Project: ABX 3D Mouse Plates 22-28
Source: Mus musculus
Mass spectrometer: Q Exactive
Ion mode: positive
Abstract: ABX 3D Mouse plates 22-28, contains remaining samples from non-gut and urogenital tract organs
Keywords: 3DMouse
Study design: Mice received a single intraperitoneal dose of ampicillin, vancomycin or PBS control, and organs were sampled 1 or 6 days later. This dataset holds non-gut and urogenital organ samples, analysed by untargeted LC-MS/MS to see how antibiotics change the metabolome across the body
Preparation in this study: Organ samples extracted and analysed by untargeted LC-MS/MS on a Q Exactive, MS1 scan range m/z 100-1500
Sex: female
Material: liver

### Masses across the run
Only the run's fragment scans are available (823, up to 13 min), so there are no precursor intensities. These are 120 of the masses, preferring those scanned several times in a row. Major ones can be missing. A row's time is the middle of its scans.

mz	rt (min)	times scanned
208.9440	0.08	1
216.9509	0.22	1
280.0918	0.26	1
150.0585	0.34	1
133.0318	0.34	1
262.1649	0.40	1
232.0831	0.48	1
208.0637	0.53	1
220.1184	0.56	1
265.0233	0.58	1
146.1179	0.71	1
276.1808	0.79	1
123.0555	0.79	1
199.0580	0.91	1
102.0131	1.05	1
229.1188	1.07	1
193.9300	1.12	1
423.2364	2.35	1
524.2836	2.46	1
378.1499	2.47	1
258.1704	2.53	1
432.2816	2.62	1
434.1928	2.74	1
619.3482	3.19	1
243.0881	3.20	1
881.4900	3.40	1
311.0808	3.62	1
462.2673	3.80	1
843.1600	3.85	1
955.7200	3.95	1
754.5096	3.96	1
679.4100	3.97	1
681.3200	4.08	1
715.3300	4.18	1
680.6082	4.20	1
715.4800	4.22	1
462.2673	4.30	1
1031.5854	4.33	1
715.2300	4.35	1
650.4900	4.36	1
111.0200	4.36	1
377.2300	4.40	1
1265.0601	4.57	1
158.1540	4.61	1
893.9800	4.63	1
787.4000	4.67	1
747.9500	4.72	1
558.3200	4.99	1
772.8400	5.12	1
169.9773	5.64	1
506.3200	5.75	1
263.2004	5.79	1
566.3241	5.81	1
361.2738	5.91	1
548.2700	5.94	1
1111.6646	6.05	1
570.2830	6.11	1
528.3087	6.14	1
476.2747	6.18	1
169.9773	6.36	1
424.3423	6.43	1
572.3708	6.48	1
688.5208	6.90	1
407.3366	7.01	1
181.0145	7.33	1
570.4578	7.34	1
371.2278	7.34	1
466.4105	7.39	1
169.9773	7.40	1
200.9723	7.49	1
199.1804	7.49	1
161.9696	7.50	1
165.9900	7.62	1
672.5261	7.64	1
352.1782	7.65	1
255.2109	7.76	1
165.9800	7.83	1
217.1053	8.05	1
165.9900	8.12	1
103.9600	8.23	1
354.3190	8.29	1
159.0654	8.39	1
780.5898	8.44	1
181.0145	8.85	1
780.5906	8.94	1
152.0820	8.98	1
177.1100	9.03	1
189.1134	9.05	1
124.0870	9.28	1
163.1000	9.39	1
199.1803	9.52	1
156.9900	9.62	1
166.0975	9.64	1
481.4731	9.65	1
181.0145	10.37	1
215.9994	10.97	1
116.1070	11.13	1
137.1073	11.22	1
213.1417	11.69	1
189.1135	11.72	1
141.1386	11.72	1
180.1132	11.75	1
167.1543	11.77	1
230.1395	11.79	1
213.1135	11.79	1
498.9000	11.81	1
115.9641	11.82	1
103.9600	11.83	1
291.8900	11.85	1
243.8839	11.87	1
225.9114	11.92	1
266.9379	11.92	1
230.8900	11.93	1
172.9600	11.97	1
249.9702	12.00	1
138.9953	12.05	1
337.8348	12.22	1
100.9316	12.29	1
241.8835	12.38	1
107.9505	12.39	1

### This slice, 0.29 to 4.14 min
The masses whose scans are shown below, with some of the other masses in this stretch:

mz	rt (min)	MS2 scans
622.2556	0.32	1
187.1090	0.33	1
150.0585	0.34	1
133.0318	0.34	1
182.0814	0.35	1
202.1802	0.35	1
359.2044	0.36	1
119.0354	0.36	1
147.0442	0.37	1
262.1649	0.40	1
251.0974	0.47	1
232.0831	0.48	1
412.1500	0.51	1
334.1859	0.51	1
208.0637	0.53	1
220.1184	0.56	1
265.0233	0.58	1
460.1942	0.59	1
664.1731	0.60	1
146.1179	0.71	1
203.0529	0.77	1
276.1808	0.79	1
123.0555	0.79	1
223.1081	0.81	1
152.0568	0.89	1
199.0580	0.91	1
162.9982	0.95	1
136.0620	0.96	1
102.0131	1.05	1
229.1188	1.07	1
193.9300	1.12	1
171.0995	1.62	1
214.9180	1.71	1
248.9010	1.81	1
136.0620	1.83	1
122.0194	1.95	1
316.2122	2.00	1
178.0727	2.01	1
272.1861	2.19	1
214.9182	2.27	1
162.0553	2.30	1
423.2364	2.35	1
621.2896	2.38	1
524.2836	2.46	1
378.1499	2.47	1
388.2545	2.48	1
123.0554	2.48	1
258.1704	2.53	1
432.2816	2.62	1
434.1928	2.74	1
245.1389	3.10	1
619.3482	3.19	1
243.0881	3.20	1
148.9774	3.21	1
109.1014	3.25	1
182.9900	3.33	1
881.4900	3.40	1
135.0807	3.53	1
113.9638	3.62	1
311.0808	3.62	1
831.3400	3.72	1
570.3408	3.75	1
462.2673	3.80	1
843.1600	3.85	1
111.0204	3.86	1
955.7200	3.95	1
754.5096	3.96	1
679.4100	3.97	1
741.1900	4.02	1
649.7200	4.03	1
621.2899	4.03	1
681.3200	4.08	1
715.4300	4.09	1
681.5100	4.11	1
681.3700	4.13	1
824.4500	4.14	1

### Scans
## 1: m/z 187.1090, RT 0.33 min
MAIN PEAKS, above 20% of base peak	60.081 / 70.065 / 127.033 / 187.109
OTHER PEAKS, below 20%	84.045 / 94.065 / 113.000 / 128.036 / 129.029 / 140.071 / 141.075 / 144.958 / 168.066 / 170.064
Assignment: Composition C8H16N3S+; not identified further. What was isolated is the M+1 isotope of that ion.

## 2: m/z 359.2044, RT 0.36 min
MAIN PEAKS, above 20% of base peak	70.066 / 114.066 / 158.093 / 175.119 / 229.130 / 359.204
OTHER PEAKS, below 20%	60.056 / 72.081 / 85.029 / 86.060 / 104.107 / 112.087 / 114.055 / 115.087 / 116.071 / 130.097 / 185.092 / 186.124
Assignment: Ion C14H27N6O5+, likely [M+H]+ of C14H26N6O5; structure open.
Annotated peaks:
- 70.066 = C4H8N+
- 72.081 = C4H10N+
- 85.029 = C4H5O2+
- 86.060 = C4H8NO+
- 112.087 = C5H10N3+
- 114.055 = C5H8NO2+
- 114.066 = C4H8N3O+
- 115.087 = C5H11N2O+
- 116.071 = C5H10NO2+
- 130.097 = C5H12N3O+
- 158.093 = C6H12N3O2+
- 175.119 = C6H15N4O2+
- 185.092 = C8H13N2O3+
- 229.130 = C9H17N4O3+
- 359.204 = C14H27N6O5+ (precursor)

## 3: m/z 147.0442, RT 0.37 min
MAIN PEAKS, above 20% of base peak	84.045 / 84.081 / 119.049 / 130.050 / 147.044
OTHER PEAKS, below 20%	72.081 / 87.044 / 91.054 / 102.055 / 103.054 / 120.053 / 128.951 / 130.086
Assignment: Mass differences fit CO to 119.049. Small ions: 103.054 C8H7+, 91.054 C7H7+, 84.081 C5H10N+, 84.045 C4H6NO+, 72.081 C4H10N+.

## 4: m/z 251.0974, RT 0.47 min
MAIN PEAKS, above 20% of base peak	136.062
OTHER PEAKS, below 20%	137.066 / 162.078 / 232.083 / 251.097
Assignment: Tentative composition C10H12N5O3+. What was isolated is the M+1 isotope of that ion.

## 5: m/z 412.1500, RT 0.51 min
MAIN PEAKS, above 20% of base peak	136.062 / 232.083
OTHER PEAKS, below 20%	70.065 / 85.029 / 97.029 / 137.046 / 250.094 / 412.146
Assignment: Small ions: 137.046 C5H5N4O+, 136.062 C5H6N5+, 97.029 C5H5O2+, 85.029 C4H5O2+, 70.065 C4H8N+.

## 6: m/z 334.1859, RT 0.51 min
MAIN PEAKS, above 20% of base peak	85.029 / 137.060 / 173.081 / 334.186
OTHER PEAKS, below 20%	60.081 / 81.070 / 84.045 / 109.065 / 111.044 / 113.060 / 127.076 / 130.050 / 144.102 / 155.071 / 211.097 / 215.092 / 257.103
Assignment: Probably CAR 8:1;O3, C15H27NO7, as [M+H]+.
Annotated peaks:
- 60.081 = C3H10N+
- 84.045 = C4H6NO+
- 85.029 = C4H5O2+
- 109.065 = C7H9O+
- 113.060 = C6H9O2+
- 127.076 = C7H11O2+
- 130.050 = C5H8NO3+
- 137.060 = C8H9O2+
- 144.102 = C7H14NO2+
- 155.071 = C8H11O3+
- 173.081 = C8H13O4+
- 215.092 = C10H15O5+
- 257.103 = C12H17O6+
- 334.186 = C15H28NO7+ (precursor)

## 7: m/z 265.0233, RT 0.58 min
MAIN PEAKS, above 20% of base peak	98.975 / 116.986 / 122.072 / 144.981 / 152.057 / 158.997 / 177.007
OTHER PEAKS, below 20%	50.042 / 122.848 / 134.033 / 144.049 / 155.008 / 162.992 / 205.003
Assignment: Reads as calcium adduct ion (CaC7H13O8+).

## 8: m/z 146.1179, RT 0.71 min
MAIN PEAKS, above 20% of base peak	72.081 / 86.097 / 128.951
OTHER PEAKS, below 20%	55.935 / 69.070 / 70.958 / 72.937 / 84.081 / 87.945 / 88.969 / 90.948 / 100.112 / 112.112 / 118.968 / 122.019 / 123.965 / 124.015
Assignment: Composition C7H16NO2+; not identified further. Much of the strong signal is not assigned to this ion.

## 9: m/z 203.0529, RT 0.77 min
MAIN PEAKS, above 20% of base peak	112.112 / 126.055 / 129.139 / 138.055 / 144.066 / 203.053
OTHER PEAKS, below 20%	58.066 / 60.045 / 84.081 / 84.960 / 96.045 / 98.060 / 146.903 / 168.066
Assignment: Tentative composition C6H12NaO6+. The call may need more than this one scan. Much of the strong signal is not assigned to this ion.

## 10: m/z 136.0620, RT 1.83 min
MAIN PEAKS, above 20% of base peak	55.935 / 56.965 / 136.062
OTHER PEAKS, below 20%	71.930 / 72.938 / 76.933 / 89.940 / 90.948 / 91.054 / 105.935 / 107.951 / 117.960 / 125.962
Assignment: Reads as inorganic or metal-containing ion.

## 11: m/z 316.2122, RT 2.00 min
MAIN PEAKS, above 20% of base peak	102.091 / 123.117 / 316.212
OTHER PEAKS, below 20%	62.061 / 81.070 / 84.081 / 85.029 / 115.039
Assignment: Ion C16H30NO5+, likely [M+H]+ of C16H29NO5; structure open. Likely class: Fatty Acyls.
Annotated peaks:
- 62.061 = C2H8NO+
- 81.070 = C6H9+
- 84.081 = C5H10N+
- 85.029 = C4H5O2+
- 102.091 = C5H12NO+
- 115.039 = C5H7O3+
- 123.117 = C9H15+
- 316.212 = C16H30NO5+ (precursor)
Candidates for C16H29NO5 [M+H]+, with the chance of each:
- COC(=O)CCC(=O)OCCN1C(C)(C)CC(O)CC1(C)C: 0.11
- CC1(C)CC(OC(=O)CCCC(=O)O)CC(C)(C)N1CCO (in silico): 0.03
- COC(=O)CCC(=O)OC1CC(C)(C)N(CCO)C(C)(C)C1 (in silico): 0.03
- none of these: 0.83

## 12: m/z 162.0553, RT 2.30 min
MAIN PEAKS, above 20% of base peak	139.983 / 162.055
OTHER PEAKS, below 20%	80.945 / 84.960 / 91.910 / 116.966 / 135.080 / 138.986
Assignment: Reads as magnesium adduct ion (MgC3H12N3OS+).

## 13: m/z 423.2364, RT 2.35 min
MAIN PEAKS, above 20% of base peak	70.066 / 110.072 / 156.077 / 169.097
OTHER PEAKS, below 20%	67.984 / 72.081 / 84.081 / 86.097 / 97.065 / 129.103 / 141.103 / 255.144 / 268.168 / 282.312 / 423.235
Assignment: Ion C19H31N6O5+, likely [M+H]+ of C19H30N6O5; structure open. Likely class: Polypeptides.
Annotated peaks:
- 70.066 = C4H8N+
- 72.081 = C4H10N+
- 84.081 = C5H10N+
- 86.097 = C5H12N+
- 97.065 = C6H9O+
- 110.072 = C5H8N3+
- 129.103 = C6H13N2O+
- 141.103 = C7H13N2O+
- 156.077 = C6H10N3O2+
- 169.097 = C8H13N2O2+
- 255.144 = C11H19N4O3+
- 423.235 = C19H31N6O5+ (precursor)
Candidates for C19H30N6O5 [M+H]+, with the chance of each:
- CC(NC(=O)C1CCCN1)C(=O)NC(C(=O)NC(Cc1cnc[nH]1)C(=O)O)C(C)C (in silico): 0.13
- CC(N)C(=O)N1CCCC1C(=O)NC(C(=O)NC(Cc1cnc[nH]1)C(=O)O)C(C)C (in silico): 0.08
- none of these: 0.79

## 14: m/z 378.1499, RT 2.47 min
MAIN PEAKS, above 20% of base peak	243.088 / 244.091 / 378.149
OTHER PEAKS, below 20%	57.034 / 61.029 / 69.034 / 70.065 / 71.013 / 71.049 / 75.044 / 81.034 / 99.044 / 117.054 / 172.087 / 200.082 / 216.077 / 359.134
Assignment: Small ions: 99.044 C5H7O2+, 71.049 C4H7O+, 69.034 C4H5O+, 57.034 C3H5O+.

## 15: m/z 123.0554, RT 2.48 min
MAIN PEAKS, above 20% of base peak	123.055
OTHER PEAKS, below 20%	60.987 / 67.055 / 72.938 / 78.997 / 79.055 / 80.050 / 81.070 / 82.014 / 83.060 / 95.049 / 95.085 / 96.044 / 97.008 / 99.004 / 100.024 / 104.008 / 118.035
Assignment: Composition C6H7N2O+; not identified further. This scan alone may not settle the call.

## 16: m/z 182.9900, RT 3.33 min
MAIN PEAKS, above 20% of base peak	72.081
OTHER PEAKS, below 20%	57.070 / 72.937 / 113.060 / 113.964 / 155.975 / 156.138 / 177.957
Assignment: Reads as inorganic or metal-containing ion. This scan alone may not settle the call.

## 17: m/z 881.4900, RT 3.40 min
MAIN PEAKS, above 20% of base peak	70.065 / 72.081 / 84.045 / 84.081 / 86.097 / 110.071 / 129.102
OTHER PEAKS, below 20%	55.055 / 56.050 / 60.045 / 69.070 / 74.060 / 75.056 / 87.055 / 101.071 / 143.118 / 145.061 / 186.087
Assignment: Small ions: 145.061 C5H9N2O3+, 143.118 C7H15N2O+, 129.102 C6H13N2O+, 110.071 C5H8N3+, 101.071 C4H9N2O+, 87.055 C3H7N2O+, 86.097 C5H12N+, 84.081 C5H10N+, 84.045 C4H6NO+, 75.056 C2H7N2O+, 74.060 C3H8NO+, 72.081 C4H10N+, 70.065 C4H8N+, 69.070 C5H9+, 60.045 C2H6NO+, 56.050 C3H6N+, 55.055 C4H7+.

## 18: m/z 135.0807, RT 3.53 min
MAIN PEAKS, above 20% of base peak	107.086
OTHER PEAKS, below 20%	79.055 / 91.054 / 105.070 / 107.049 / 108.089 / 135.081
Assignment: Ion C9H11O+, likely [M+H]+ of C9H10O; structure open. Likely class: Benzene and substituted derivatives.
Annotated peaks:
- 91.054 = C7H7+
- 105.070 = C8H9+
- 107.086 = C8H11+
- 135.081 = C9H11O+ (precursor)
Candidates for C9H10O [M+H]+, with the chance of each:
- 3,4-Dimethylbenzaldehyde, Cc1ccc(C=O)cc1C: 0.15
- 2,4-Dimethylbenzaldehyde, Cc1ccc(C=O)c(C)c1: 0.07
- 3,5-Dimethylbenzaldehyde, Cc1cc(C)cc(C=O)c1: 0.04
- none of these: 0.74

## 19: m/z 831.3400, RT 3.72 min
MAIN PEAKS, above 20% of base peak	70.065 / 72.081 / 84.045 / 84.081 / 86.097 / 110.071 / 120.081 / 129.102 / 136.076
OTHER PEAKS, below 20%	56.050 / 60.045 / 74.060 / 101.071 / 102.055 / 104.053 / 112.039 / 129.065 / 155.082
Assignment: Small ions: 155.082 C7H11N2O2+, 136.076 C8H10NO+, 129.102 C6H13N2O+, 129.065 C5H9N2O2+, 120.081 C8H10N+, 112.039 C5H6NO2+, 110.071 C5H8N3+, 102.055 C4H8NO2+, 101.071 C4H9N2O+, 86.097 C5H12N+, 84.081 C5H10N+, 84.045 C4H6NO+, 74.060 C3H8NO+, 72.081 C4H10N+, 70.065 C4H8N+, 60.045 C2H6NO+, 56.050 C3H6N+.

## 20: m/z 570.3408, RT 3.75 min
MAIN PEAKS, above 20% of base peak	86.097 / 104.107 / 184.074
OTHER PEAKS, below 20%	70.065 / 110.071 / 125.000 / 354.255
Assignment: A weak lead: LPC 18:1;O3, C26H52NO10P, [M+H]+.
Annotated peaks:
- 70.065 = C4H8N+
- 86.097 = C5H12N+
- 104.107 = C5H14NO+
- 125.000 = C2H6O4P+
- 184.074 = C5H15NO4P+

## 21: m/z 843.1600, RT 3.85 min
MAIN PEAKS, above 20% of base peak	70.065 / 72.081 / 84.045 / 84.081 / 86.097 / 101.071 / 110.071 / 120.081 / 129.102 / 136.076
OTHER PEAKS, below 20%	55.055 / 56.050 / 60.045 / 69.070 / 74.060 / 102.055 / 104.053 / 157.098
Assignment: Small ions: 157.098 C7H13N2O2+, 136.076 C8H10NO+, 129.102 C6H13N2O+, 120.081 C8H10N+, 110.071 C5H8N3+, 102.055 C4H8NO2+, 101.071 C4H9N2O+, 86.097 C5H12N+, 84.081 C5H10N+, 84.045 C4H6NO+, 74.060 C3H8NO+, 72.081 C4H10N+, 70.065 C4H8N+, 69.070 C5H9+, 60.045 C2H6NO+, 56.050 C3H6N+, 55.055 C4H7+.

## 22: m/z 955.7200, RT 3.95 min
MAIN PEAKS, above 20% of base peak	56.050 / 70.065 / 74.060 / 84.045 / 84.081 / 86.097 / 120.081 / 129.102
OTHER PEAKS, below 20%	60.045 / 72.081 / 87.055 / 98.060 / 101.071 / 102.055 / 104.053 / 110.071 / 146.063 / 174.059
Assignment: Small ions: 129.102 C6H13N2O+, 120.081 C8H10N+, 110.071 C5H8N3+, 102.055 C4H8NO2+, 101.071 C4H9N2O+, 98.060 C5H8NO+, 87.055 C3H7N2O+, 86.097 C5H12N+, 84.081 C5H10N+, 84.045 C4H6NO+, 74.060 C3H8NO+, 72.081 C4H10N+, 70.065 C4H8N+, 60.045 C2H6NO+, 56.050 C3H6N+.

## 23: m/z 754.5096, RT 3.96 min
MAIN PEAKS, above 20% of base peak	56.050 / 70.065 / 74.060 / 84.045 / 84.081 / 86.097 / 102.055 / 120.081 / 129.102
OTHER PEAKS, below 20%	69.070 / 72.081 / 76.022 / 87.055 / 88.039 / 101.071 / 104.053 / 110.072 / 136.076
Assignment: Small ions: 136.076 C8H10NO+, 129.102 C6H13N2O+, 120.081 C8H10N+, 110.072 C5H8N3+, 102.055 C4H8NO2+, 101.071 C4H9N2O+, 88.039 C3H6NO2+, 87.055 C3H7N2O+, 86.097 C5H12N+, 84.081 C5H10N+, 84.045 C4H6NO+, 74.060 C3H8NO+, 72.081 C4H10N+, 70.065 C4H8N+, 69.070 C5H9+, 56.050 C3H6N+.

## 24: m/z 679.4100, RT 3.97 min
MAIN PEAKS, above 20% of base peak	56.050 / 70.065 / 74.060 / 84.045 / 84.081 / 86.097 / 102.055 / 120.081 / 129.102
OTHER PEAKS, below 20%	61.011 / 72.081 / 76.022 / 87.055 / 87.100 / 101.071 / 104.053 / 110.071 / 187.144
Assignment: Small ions: 129.102 C6H13N2O+, 120.081 C8H10N+, 110.071 C5H8N3+, 102.055 C4H8NO2+, 101.071 C4H9N2O+, 87.055 C3H7N2O+, 86.097 C5H12N+, 84.081 C5H10N+, 84.045 C4H6NO+, 74.060 C3H8NO+, 72.081 C4H10N+, 70.065 C4H8N+, 56.050 C3H6N+.

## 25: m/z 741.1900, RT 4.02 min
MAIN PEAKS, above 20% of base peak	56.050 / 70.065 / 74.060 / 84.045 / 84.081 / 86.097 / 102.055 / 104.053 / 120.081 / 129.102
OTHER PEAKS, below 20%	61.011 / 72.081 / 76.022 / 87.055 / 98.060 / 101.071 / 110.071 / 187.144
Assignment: Small ions: 129.102 C6H13N2O+, 120.081 C8H10N+, 110.071 C5H8N3+, 102.055 C4H8NO2+, 101.071 C4H9N2O+, 98.060 C5H8NO+, 87.055 C3H7N2O+, 86.097 C5H12N+, 84.081 C5H10N+, 84.045 C4H6NO+, 74.060 C3H8NO+, 72.081 C4H10N+, 70.065 C4H8N+, 56.050 C3H6N+.

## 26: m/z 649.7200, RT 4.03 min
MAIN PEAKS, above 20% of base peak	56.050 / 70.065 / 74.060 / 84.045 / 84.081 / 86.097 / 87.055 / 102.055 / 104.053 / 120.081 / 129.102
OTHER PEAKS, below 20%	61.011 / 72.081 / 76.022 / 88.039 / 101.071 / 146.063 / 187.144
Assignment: Small ions: 129.102 C6H13N2O+, 120.081 C8H10N+, 102.055 C4H8NO2+, 101.071 C4H9N2O+, 88.039 C3H6NO2+, 87.055 C3H7N2O+, 86.097 C5H12N+, 84.081 C5H10N+, 84.045 C4H6NO+, 74.060 C3H8NO+, 72.081 C4H10N+, 70.065 C4H8N+, 56.050 C3H6N+.

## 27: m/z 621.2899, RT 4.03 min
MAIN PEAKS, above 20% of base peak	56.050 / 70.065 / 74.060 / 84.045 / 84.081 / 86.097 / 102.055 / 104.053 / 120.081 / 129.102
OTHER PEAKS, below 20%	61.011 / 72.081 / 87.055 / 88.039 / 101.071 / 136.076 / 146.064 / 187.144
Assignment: Small ions: 136.076 C8H10NO+, 129.102 C6H13N2O+, 120.081 C8H10N+, 102.055 C4H8NO2+, 101.071 C4H9N2O+, 88.039 C3H6NO2+, 87.055 C3H7N2O+, 86.097 C5H12N+, 84.081 C5H10N+, 84.045 C4H6NO+, 74.060 C3H8NO+, 72.081 C4H10N+, 70.065 C4H8N+, 56.050 C3H6N+.

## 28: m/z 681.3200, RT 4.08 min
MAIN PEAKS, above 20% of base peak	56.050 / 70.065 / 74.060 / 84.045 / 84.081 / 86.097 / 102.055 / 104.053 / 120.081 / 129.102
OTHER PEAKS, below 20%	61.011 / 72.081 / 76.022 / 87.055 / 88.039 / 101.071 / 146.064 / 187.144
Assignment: Small ions: 129.102 C6H13N2O+, 120.081 C8H10N+, 102.055 C4H8NO2+, 101.071 C4H9N2O+, 88.039 C3H6NO2+, 87.055 C3H7N2O+, 86.097 C5H12N+, 84.081 C5H10N+, 84.045 C4H6NO+, 74.060 C3H8NO+, 72.081 C4H10N+, 70.065 C4H8N+, 56.050 C3H6N+. Ranked ion formulas (unconfirmed): C37H49N2O8S+ 0.14.

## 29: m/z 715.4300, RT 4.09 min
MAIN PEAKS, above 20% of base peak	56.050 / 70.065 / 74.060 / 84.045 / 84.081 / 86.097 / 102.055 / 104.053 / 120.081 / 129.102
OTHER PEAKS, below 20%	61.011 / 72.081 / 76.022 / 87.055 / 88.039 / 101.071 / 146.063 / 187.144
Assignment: Small ions: 129.102 C6H13N2O+, 120.081 C8H10N+, 102.055 C4H8NO2+, 101.071 C4H9N2O+, 88.039 C3H6NO2+, 87.055 C3H7N2O+, 86.097 C5H12N+, 84.081 C5H10N+, 84.045 C4H6NO+, 74.060 C3H8NO+, 72.081 C4H10N+, 70.065 C4H8N+, 56.050 C3H6N+.

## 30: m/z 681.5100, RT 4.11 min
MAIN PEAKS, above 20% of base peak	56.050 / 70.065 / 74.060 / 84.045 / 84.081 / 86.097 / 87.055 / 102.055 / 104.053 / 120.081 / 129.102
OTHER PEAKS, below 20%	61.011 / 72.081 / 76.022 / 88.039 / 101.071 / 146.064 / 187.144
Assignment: Small ions: 129.102 C6H13N2O+, 120.081 C8H10N+, 102.055 C4H8NO2+, 101.071 C4H9N2O+, 88.039 C3H6NO2+, 87.055 C3H7N2O+, 86.097 C5H12N+, 84.081 C5H10N+, 84.045 C4H6NO+, 74.060 C3H8NO+, 72.081 C4H10N+, 70.065 C4H8N+, 56.050 C3H6N+.

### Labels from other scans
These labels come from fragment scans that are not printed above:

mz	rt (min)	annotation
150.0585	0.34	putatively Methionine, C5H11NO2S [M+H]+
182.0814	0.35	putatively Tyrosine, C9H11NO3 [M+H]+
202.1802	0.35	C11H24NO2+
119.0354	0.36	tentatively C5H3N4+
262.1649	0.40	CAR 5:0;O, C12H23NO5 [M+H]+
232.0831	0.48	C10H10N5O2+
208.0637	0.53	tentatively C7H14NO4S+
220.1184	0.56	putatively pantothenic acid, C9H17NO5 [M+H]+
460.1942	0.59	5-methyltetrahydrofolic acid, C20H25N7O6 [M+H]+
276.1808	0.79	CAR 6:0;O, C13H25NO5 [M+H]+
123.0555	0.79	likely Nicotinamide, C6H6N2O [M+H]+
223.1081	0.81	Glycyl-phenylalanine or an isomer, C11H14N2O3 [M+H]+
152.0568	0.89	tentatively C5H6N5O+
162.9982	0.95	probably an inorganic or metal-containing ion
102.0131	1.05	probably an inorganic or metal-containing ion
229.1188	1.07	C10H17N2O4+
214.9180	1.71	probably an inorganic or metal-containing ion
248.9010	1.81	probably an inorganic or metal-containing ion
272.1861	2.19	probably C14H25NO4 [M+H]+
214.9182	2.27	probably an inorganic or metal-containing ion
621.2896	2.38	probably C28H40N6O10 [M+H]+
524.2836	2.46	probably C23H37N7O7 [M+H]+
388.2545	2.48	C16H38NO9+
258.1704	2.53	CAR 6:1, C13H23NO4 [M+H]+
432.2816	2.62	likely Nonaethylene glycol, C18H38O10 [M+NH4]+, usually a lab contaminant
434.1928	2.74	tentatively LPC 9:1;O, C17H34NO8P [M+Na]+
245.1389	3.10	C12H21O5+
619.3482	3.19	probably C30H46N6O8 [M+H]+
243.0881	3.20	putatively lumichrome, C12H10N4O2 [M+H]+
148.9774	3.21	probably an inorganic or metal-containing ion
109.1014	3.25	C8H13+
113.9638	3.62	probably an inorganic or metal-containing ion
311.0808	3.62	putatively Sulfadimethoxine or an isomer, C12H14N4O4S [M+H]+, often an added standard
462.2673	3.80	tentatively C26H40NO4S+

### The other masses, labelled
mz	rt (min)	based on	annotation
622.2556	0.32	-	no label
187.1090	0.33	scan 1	perhaps an isotope peak of C8H16N3S+
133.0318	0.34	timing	probably [M+H-NH3]+ of the molecule that gives 150.0585 (putatively Methionine)
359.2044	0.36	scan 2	probably C14H26N6O5 [M+H]+
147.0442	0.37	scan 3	no label
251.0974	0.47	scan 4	perhaps an isotope peak of C10H12N5O3+
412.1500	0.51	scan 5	no label
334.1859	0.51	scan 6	likely CAR 8:1;O3, C15H27NO7 [M+H]+
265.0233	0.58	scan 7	probably a calcium adduct ion
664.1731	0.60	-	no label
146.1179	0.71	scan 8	probably C7H16NO2+ (the spectrum may be mixed)
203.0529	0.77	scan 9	tentatively C6H12NaO6+ (the spectrum may be mixed)
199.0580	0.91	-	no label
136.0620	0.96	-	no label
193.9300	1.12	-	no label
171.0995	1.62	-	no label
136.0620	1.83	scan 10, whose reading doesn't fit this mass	no label
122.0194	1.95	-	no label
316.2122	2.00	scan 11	probably C16H29NO5 [M+H]+
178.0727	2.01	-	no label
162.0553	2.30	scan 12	probably a magnesium adduct ion
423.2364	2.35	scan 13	probably C19H30N6O5 [M+H]+
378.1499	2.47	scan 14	no label
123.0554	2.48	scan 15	probably C6H7N2O+
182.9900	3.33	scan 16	probably an inorganic or metal-containing ion
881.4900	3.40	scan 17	no label
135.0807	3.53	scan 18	probably C9H10O [M+H]+
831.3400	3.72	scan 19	no label
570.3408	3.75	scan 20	tentatively LPC 18:1;O3, C26H52NO10P [M+H]+
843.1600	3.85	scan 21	no label
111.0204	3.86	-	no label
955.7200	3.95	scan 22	no label
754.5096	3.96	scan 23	no label
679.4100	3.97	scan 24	no label
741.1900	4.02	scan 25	no label
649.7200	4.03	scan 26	no label
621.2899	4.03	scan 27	no label
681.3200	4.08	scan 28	no label
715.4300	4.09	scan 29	no label
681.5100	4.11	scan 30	no label
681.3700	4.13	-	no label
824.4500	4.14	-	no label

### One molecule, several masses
- At 0.34 min, 2 masses probably come from one molecule, putatively Methionine (C5H11NO2S): 150.0585 [M+H]+ and 133.0318 [M+H-NH3]+.